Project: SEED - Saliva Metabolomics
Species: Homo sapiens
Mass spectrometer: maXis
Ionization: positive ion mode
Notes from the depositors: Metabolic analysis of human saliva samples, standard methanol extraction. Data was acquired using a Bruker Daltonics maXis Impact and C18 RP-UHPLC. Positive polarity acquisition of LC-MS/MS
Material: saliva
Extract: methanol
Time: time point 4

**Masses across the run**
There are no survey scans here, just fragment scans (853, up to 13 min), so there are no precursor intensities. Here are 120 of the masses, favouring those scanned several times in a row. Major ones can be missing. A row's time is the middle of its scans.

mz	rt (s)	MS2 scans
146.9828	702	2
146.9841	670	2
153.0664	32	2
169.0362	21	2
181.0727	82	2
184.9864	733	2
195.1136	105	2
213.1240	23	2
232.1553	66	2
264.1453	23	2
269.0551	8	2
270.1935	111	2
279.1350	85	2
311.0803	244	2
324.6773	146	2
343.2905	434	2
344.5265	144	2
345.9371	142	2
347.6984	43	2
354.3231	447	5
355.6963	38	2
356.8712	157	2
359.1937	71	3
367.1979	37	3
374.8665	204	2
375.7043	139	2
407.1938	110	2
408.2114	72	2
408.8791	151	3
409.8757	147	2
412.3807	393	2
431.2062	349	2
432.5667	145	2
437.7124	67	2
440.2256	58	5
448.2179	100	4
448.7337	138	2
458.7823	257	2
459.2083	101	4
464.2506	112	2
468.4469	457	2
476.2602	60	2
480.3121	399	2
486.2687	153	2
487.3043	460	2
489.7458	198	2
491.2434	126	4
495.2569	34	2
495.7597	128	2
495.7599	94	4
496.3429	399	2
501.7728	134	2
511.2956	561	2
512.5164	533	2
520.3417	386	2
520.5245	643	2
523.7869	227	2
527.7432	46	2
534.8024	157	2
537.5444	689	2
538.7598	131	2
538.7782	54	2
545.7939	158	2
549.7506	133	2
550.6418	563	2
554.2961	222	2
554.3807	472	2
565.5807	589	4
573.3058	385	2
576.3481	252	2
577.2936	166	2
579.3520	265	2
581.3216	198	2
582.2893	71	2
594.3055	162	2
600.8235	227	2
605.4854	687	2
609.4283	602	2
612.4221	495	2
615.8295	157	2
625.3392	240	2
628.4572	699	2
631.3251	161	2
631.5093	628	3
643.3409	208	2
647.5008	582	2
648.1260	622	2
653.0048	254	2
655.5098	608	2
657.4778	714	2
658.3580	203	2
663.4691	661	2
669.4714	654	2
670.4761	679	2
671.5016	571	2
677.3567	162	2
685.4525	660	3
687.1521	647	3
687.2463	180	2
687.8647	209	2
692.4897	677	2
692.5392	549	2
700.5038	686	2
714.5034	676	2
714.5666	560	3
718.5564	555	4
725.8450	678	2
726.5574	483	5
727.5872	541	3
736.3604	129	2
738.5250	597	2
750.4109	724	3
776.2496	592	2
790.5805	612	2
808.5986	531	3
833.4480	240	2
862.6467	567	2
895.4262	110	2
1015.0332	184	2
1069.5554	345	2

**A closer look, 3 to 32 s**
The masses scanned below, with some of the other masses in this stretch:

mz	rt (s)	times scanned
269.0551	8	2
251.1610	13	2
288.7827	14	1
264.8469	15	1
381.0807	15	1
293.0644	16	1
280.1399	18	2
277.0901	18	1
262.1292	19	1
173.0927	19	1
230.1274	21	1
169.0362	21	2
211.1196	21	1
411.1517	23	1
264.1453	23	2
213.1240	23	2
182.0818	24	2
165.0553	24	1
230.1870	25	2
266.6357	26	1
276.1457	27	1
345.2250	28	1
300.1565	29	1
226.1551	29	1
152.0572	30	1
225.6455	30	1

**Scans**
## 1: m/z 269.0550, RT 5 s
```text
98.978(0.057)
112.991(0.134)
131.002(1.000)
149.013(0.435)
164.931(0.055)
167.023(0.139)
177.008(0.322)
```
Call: Likely metal adduct ion.

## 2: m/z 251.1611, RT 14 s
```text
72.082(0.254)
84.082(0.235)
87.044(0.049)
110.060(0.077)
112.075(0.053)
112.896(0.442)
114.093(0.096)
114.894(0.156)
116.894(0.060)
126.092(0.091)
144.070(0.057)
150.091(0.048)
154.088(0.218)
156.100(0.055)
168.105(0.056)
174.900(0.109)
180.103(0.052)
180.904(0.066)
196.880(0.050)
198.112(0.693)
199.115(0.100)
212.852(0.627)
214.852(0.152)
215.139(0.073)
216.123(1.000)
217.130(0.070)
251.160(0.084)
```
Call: Ion C10H23N2O5+, likely [M+H]+ of C10H22N2O5; structure open. This scan alone may not settle the call.
Annotated peaks: 72.082 = C4H10N+ | 84.082 = C5H10N+ | 87.044 = C4H7O2+ | 110.060 = C6H8NO+ | 112.075 = C6H10NO+ | 114.093 = C6H12NO+ | 126.092 = C7H12NO+ | 150.091 = C9H12NO+ | 154.088 = C8H12NO2+ | 180.103 = C10H14NO2+ | 198.112 = C10H16NO3+ loss of 2 H2O + NH3 | 215.139 = C10H19N2O3+ loss of 2 H2O | 216.123 = C10H18NO4+ loss of H2O + NH3 | 251.160 = precursor
Possible structures for C10H22N2O5 [M+H]+ (probability): NCCCCNCC(=O)C(O)C(O)C(O)CO (in silico): 0.09 | NCCCCNCC1(O)OCC(O)C(O)C1O (in silico): 0.06 | NCCCCNC(C=O)C(O)C(O)C(O)CO (in silico): 0.03 | other: 0.82

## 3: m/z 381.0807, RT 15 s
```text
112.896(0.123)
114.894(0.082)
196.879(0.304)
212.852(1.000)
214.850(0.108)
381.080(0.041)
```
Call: Likely inorganic or metal-containing ion.

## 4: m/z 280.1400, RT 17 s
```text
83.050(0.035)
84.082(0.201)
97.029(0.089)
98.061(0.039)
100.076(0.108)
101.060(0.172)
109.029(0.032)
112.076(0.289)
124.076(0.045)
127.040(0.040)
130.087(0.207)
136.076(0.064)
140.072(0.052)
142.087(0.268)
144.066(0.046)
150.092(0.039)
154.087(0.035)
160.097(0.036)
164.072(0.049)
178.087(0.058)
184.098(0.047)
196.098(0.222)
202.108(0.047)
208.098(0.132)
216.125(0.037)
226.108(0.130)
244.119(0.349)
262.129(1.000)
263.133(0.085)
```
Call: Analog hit: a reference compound | CC(CO)NC(C=O)C(O)C(O)C(O)CO | [M+H]+ | delta +42.0106 | +C2H2O. Formula C11H21NO7, [M+H]+. The link is tentative.
Annotated peaks: 84.082 = C5H10N+ | 97.029 = C5H5O2+ | 98.061 = C5H8NO+ | 100.076 = C5H10NO+ | 112.076 = C6H10NO+ | 124.076 = C7H10NO+ | 127.040 = C6H7O3+ | 130.087 = C6H12NO2+ | 140.072 = C7H10NO2+ | 142.087 = C7H12NO2+ | 144.066 = C6H10NO3+ | 154.087 = C8H12NO2+ | 160.097 = C7H14NO3+ | 184.098 = C9H14NO3+ | 196.098 = C10H14NO3+ | 202.108 = C9H16NO4+ loss of C2H6O3 | 208.098 = C11H14NO3+ | 216.125 = C10H18NO4+ loss of CH2O2 + H2O | 226.108 = C11H16NO4+ loss of 3 H2O | 244.119 = C11H18NO5+ loss of 2 H2O | 262.129 = C11H20NO6+ loss of H2O

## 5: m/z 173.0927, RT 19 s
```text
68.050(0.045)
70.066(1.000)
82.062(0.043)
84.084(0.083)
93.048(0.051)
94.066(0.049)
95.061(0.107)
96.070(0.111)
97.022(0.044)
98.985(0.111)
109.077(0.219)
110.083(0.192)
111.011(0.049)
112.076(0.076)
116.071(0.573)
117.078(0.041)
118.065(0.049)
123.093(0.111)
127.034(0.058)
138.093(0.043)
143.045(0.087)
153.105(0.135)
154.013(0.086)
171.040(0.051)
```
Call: Tentatively Glycyl-L-proline, NCC(=O)N1CCCC1C(=O)O or a related isomer (C7H12N2O3, [M+H]+). Likely class: Carboxylic acids and derivatives.
Annotated peaks: 68.050 = C4H6N+ | 70.066 = C4H8N+ | 94.066 = C6H8N+ loss of CH5NO3 | 95.061 = C5H7N2+ loss of C2H6O3 | 109.077 = C6H9N2+ loss of CH2O2 + H2O | 112.076 = C6H10NO+ loss of CH3NO2 | 116.071 = C5H10NO2+ loss of C2H3NO | 143.045 = C5H7N2O3+ loss of C2H6

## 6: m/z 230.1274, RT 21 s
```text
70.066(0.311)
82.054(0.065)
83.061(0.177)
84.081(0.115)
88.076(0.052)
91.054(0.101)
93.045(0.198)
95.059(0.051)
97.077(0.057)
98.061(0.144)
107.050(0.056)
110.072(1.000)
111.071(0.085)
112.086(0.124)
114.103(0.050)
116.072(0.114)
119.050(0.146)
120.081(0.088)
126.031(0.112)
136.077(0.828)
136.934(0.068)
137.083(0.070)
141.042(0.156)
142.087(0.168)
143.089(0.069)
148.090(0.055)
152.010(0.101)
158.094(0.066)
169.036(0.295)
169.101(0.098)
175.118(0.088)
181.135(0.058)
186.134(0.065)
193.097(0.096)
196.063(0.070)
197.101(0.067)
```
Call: Low-mass fragments fit 97.077 C5H9N2+, 88.076 C4H10NO+, 84.081 C5H10N+, 83.061 C4H7N2+, 70.066 C4H8N+.

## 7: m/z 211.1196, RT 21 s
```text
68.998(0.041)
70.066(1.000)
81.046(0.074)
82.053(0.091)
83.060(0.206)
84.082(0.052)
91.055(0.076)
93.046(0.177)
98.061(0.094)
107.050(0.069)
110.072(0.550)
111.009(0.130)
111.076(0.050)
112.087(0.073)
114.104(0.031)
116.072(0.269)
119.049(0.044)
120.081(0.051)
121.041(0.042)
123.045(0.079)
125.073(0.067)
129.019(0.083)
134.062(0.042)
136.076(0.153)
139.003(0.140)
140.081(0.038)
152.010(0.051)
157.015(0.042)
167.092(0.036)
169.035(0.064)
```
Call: Tentative composition C9H15N4O2+. The call may need more than this one scan.
Annotated peaks: 68.998 = C3HO2+ | 70.066 = C4H8N+ | 81.046 = C4H5N2+ | 83.060 = C4H7N2+ | 84.082 = C5H10N+ | 91.055 = C7H7+ | 93.046 = C5H5N2+ | 98.061 = C5H8NO+ | 107.050 = C7H7O+ | 110.072 = C5H8N3+ | 112.087 = C5H10N3+ loss of C4H5NO2 | 116.072 = C5H10NO2+ loss of C4H5N3 | 120.081 = C8H10N+ loss of CH5N3O2 | 121.041 = C6H5N2O+ loss of C3H10N2O | 123.045 = C7H7O2+ loss of C2H8N4 | 125.073 = C6H9N2O+ loss of C3H6N2O | 134.062 = C8H8NO+ loss of CH7N3O | 136.076 = C8H10NO+ loss of CH5N3O

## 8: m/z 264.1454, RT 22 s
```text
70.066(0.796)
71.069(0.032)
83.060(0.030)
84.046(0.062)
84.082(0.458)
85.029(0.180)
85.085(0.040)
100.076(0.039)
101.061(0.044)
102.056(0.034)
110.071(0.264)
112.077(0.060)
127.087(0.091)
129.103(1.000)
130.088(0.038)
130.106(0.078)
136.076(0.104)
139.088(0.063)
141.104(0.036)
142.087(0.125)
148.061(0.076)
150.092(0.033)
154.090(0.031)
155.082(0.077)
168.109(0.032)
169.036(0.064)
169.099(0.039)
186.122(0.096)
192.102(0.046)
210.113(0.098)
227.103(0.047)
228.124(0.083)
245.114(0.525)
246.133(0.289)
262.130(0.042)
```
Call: Tentative composition C12H18N5O2+. This scan alone may not settle the call.
Annotated peaks: 70.066 = C4H8N+ | 84.046 = C4H6NO+ | 84.082 = C5H10N+ | 85.029 = C4H5O2+ | 101.061 = C5H9O2+ | 110.071 = C5H8N3+ | 127.087 = C6H11N2O+ | 136.076 = C8H10NO+ | 139.088 = C7H11N2O+ | 142.087 = C7H12NO2+ | 155.082 = C7H11N2O2+ | 228.124 = C12H14N5+ loss of 2 H2O

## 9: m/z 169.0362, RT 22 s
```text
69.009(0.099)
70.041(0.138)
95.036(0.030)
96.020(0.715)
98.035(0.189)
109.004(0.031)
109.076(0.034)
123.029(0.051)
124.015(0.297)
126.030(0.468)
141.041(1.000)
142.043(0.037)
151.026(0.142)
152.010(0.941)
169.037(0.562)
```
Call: [M+H]+, C5H4N4O3, O=c1[nH]c(=O)c2[nH]c(=O)[nH]c2[nH]1, Uric acid [level 2]. Belongs to Imidazopyrimidines.
Annotated peaks: 69.009 = C2HN2O+ | 96.020 = C3H2N3O+ loss of C2H3NO2 | 98.035 = C3H4N3O+ loss of C2HNO2 | 123.029 = C4H3N4O+ loss of CH2O2 | 124.015 = C4H2N3O2+ loss of CH3NO | 126.030 = C4H4N3O2+ loss of HNCO | 141.041 = C4H5N4O2+ loss of CO | 151.026 = C5H3N4O2+ loss of H2O | 169.037 = precursor

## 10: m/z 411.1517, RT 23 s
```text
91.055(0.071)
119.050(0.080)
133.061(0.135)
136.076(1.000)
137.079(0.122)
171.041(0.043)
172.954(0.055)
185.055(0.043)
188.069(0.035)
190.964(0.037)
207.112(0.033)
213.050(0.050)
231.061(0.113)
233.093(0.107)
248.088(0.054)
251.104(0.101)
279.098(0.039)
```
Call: Tentatively Tyr-Asp-Asn, NC(=O)CC(NC(=O)C(CC(=O)O)NC(=O)C(N)Cc1ccc(O)cc1)C(=O)O or a related isomer (C17H22N4O8, [M+H]+). Likely class: Polypeptides.
Annotated peaks: 91.055 = C7H7+ | 119.050 = C8H7O+ | 133.061 = C4H9N2O3+ | 136.076 = C8H10NO+ | 171.041 = C6H7N2O4+ | 185.055 = C7H9N2O4+ | 213.050 = C8H9N2O5+ | 231.061 = C8H11N2O6+ | 233.093 = C12H13N2O3+ | 248.088 = C8H14N3O6+ | 251.104 = C12H15N2O4+

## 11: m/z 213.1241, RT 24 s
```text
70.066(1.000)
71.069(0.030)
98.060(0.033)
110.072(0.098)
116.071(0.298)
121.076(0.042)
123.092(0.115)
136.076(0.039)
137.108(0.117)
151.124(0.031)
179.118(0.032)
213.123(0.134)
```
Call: Tentatively Pro-Pro, O=C(O)C1CCCN1C(=O)C1CCCN1 or a related isomer (C10H16N2O3, [M+H]+). Likely class: Carboxylic acids and derivatives.
Annotated peaks: 70.066 = C4H8N+ | 116.071 = C5H10NO2+ loss of C5H7NO | 121.076 = C7H9N2+ loss of C3H8O3 | 123.092 = C7H11N2+ loss of C3H6O3 | 137.108 = C8H13N2+ loss of C2H4O3 | 213.123 = precursor

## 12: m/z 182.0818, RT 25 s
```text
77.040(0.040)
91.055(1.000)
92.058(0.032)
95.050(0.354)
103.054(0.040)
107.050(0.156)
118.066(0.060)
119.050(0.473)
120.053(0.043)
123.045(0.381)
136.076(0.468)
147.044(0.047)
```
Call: Level 2: Tyrosine | C9H11NO3 | [M+H]+ | c1(O)ccc(CC(N)C(=O)O)cc1 Isomers are not excluded. Compound class: Organic acids and derivatives > Carboxylic acids and derivatives.
Annotated peaks: 77.040 = C6H5+ phenyl | 91.055 = C7H7+ benzyl/tropylium | 95.050 = C6H7O+ from *c1ccc(O)cc1 | 103.054 = C8H7+ loss of CH5NO3 | 107.050 = C7H7O+ hydroxybenzyl | 118.066 = C8H8N+ loss of CH2O2 + H2O | 119.050 = C8H7O+ loss of CH5NO2 | 123.045 = C7H7O2+ loss of C2H5NO | 136.076 = C8H10NO+ tyrosine immonium | 147.044 = C9H7O2+ loss of H2O + NH3

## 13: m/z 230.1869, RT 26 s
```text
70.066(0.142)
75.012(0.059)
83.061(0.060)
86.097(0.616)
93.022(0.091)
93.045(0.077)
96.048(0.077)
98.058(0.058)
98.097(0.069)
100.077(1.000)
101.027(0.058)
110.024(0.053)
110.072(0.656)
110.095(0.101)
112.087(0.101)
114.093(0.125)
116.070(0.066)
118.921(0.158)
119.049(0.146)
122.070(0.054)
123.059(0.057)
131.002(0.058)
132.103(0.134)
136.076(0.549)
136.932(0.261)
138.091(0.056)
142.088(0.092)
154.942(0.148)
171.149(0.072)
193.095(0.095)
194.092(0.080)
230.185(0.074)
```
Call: Ion C11H24N3O2+, likely [M+H]+ of C11H23N3O2; structure open. This scan alone may not settle the call.
Annotated peaks: 70.066 = C4H8N+ | 83.061 = C4H7N2+ | 86.097 = C5H12N+ | 93.045 = C5H5N2+ | 98.097 = C6H12N+ | 100.077 = C5H10NO+ | 110.024 = C5H4NO2+ | 110.072 = C5H8N3+ | 112.087 = C5H10N3+ | 114.093 = C6H12NO+ | 116.070 = C5H10NO2+ | 119.049 = C8H7O+ | 132.103 = C6H14NO2+ loss of C5H10N2 | 138.091 = C8H12NO+ | 142.088 = C7H12NO2+ loss of C4H12N2 | 171.149 = C9H19N2O+ loss of C2H5NO | 230.185 = precursor

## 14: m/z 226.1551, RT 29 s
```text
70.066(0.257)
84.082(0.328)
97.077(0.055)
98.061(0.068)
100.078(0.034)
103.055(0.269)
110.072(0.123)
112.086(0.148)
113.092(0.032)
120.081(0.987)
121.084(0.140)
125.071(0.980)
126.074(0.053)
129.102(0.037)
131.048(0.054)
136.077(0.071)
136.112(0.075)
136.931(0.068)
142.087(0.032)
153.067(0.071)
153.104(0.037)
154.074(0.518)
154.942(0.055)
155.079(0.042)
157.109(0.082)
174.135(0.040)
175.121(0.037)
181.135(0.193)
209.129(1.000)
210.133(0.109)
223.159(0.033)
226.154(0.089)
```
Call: Best formula C11H19N3O2 as [M+H]+; not identified further.
Annotated peaks: 70.066 = C4H8N+ | 84.082 = C5H10N+ | 97.077 = C5H9N2+ | 98.061 = C5H8NO+ | 103.055 = C8H7+ | 110.072 = C5H8N3+ | 120.081 = C8H10N+ | 125.071 = C6H9N2O+ | 136.077 = C8H10NO+ loss of C3H10N2O | 136.112 = C9H14N+ loss of C2H6N2O2 | 153.067 = C7H9N2O2+ loss of C4H11N | 181.135 = C10H17N2O+ loss of CH3NO | 209.129 = C11H17N2O2+ loss of NH3 | 226.154 = precursor

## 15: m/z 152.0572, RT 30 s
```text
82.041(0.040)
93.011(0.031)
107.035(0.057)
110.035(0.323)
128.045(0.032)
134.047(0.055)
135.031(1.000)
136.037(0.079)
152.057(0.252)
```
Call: C5H5N5O, seen as [M+H]+. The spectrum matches guanine, Nc1nc(=O)c2[nH]cnc2[nH]1 (MSI level 2). The spectrum does not separate it from Isoguanine (Nc1nc(=O)[nH]c2nc[nH]c12). (Organoheterocyclic compounds > Imidazopyrimidines).
Annotated peaks: 110.035 = C4H4N3O+ loss of CH2N2 | 134.047 = C5H4N5+ loss of H2O | 135.031 = C5H3N4O+ loss of NH3 | 152.057 = precursor

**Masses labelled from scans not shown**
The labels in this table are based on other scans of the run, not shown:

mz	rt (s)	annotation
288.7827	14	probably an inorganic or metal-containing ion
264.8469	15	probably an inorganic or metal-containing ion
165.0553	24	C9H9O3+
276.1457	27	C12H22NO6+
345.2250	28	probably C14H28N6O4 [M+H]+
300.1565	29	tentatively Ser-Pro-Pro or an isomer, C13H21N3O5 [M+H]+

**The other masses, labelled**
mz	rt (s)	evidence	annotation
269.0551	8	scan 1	probably a metal adduct ion
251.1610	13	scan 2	probably C10H22N2O5 [M+H]+
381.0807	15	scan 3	probably an inorganic or metal-containing ion
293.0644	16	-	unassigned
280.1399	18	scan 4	probably C11H21NO7 [M+H]+
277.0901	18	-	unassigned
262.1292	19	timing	probably [M+H-H2O]+ of the molecule that gives 280.1399 (C11H21NO7)
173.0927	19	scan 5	tentatively Glycyl-L-proline or an isomer, C7H12N2O3 [M+H]+
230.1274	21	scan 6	unassigned
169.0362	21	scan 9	putatively Uric acid, C5H4N4O3 [M+H]+
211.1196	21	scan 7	tentatively C9H15N4O2+
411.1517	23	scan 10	tentatively Tyr-Asp-Asn or an isomer, C17H22N4O8 [M+H]+
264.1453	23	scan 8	tentatively C12H18N5O2+
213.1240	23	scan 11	tentatively Pro-Pro or an isomer, C10H16N2O3 [M+H]+
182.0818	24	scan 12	putatively Tyrosine, C9H11NO3 [M+H]+
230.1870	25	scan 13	probably C11H23N3O2 [M+H]+
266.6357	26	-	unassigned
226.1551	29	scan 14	probably C11H19N3O2 [M+H]+
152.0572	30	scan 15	putatively guanine or an isomer, C5H5N5O [M+H]+
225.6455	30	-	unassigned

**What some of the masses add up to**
- At 18 s, 2 masses probably come from one molecule, C11H21NO7: 280.1399 [M+H]+ and 262.1292 [M+H-H2O]+.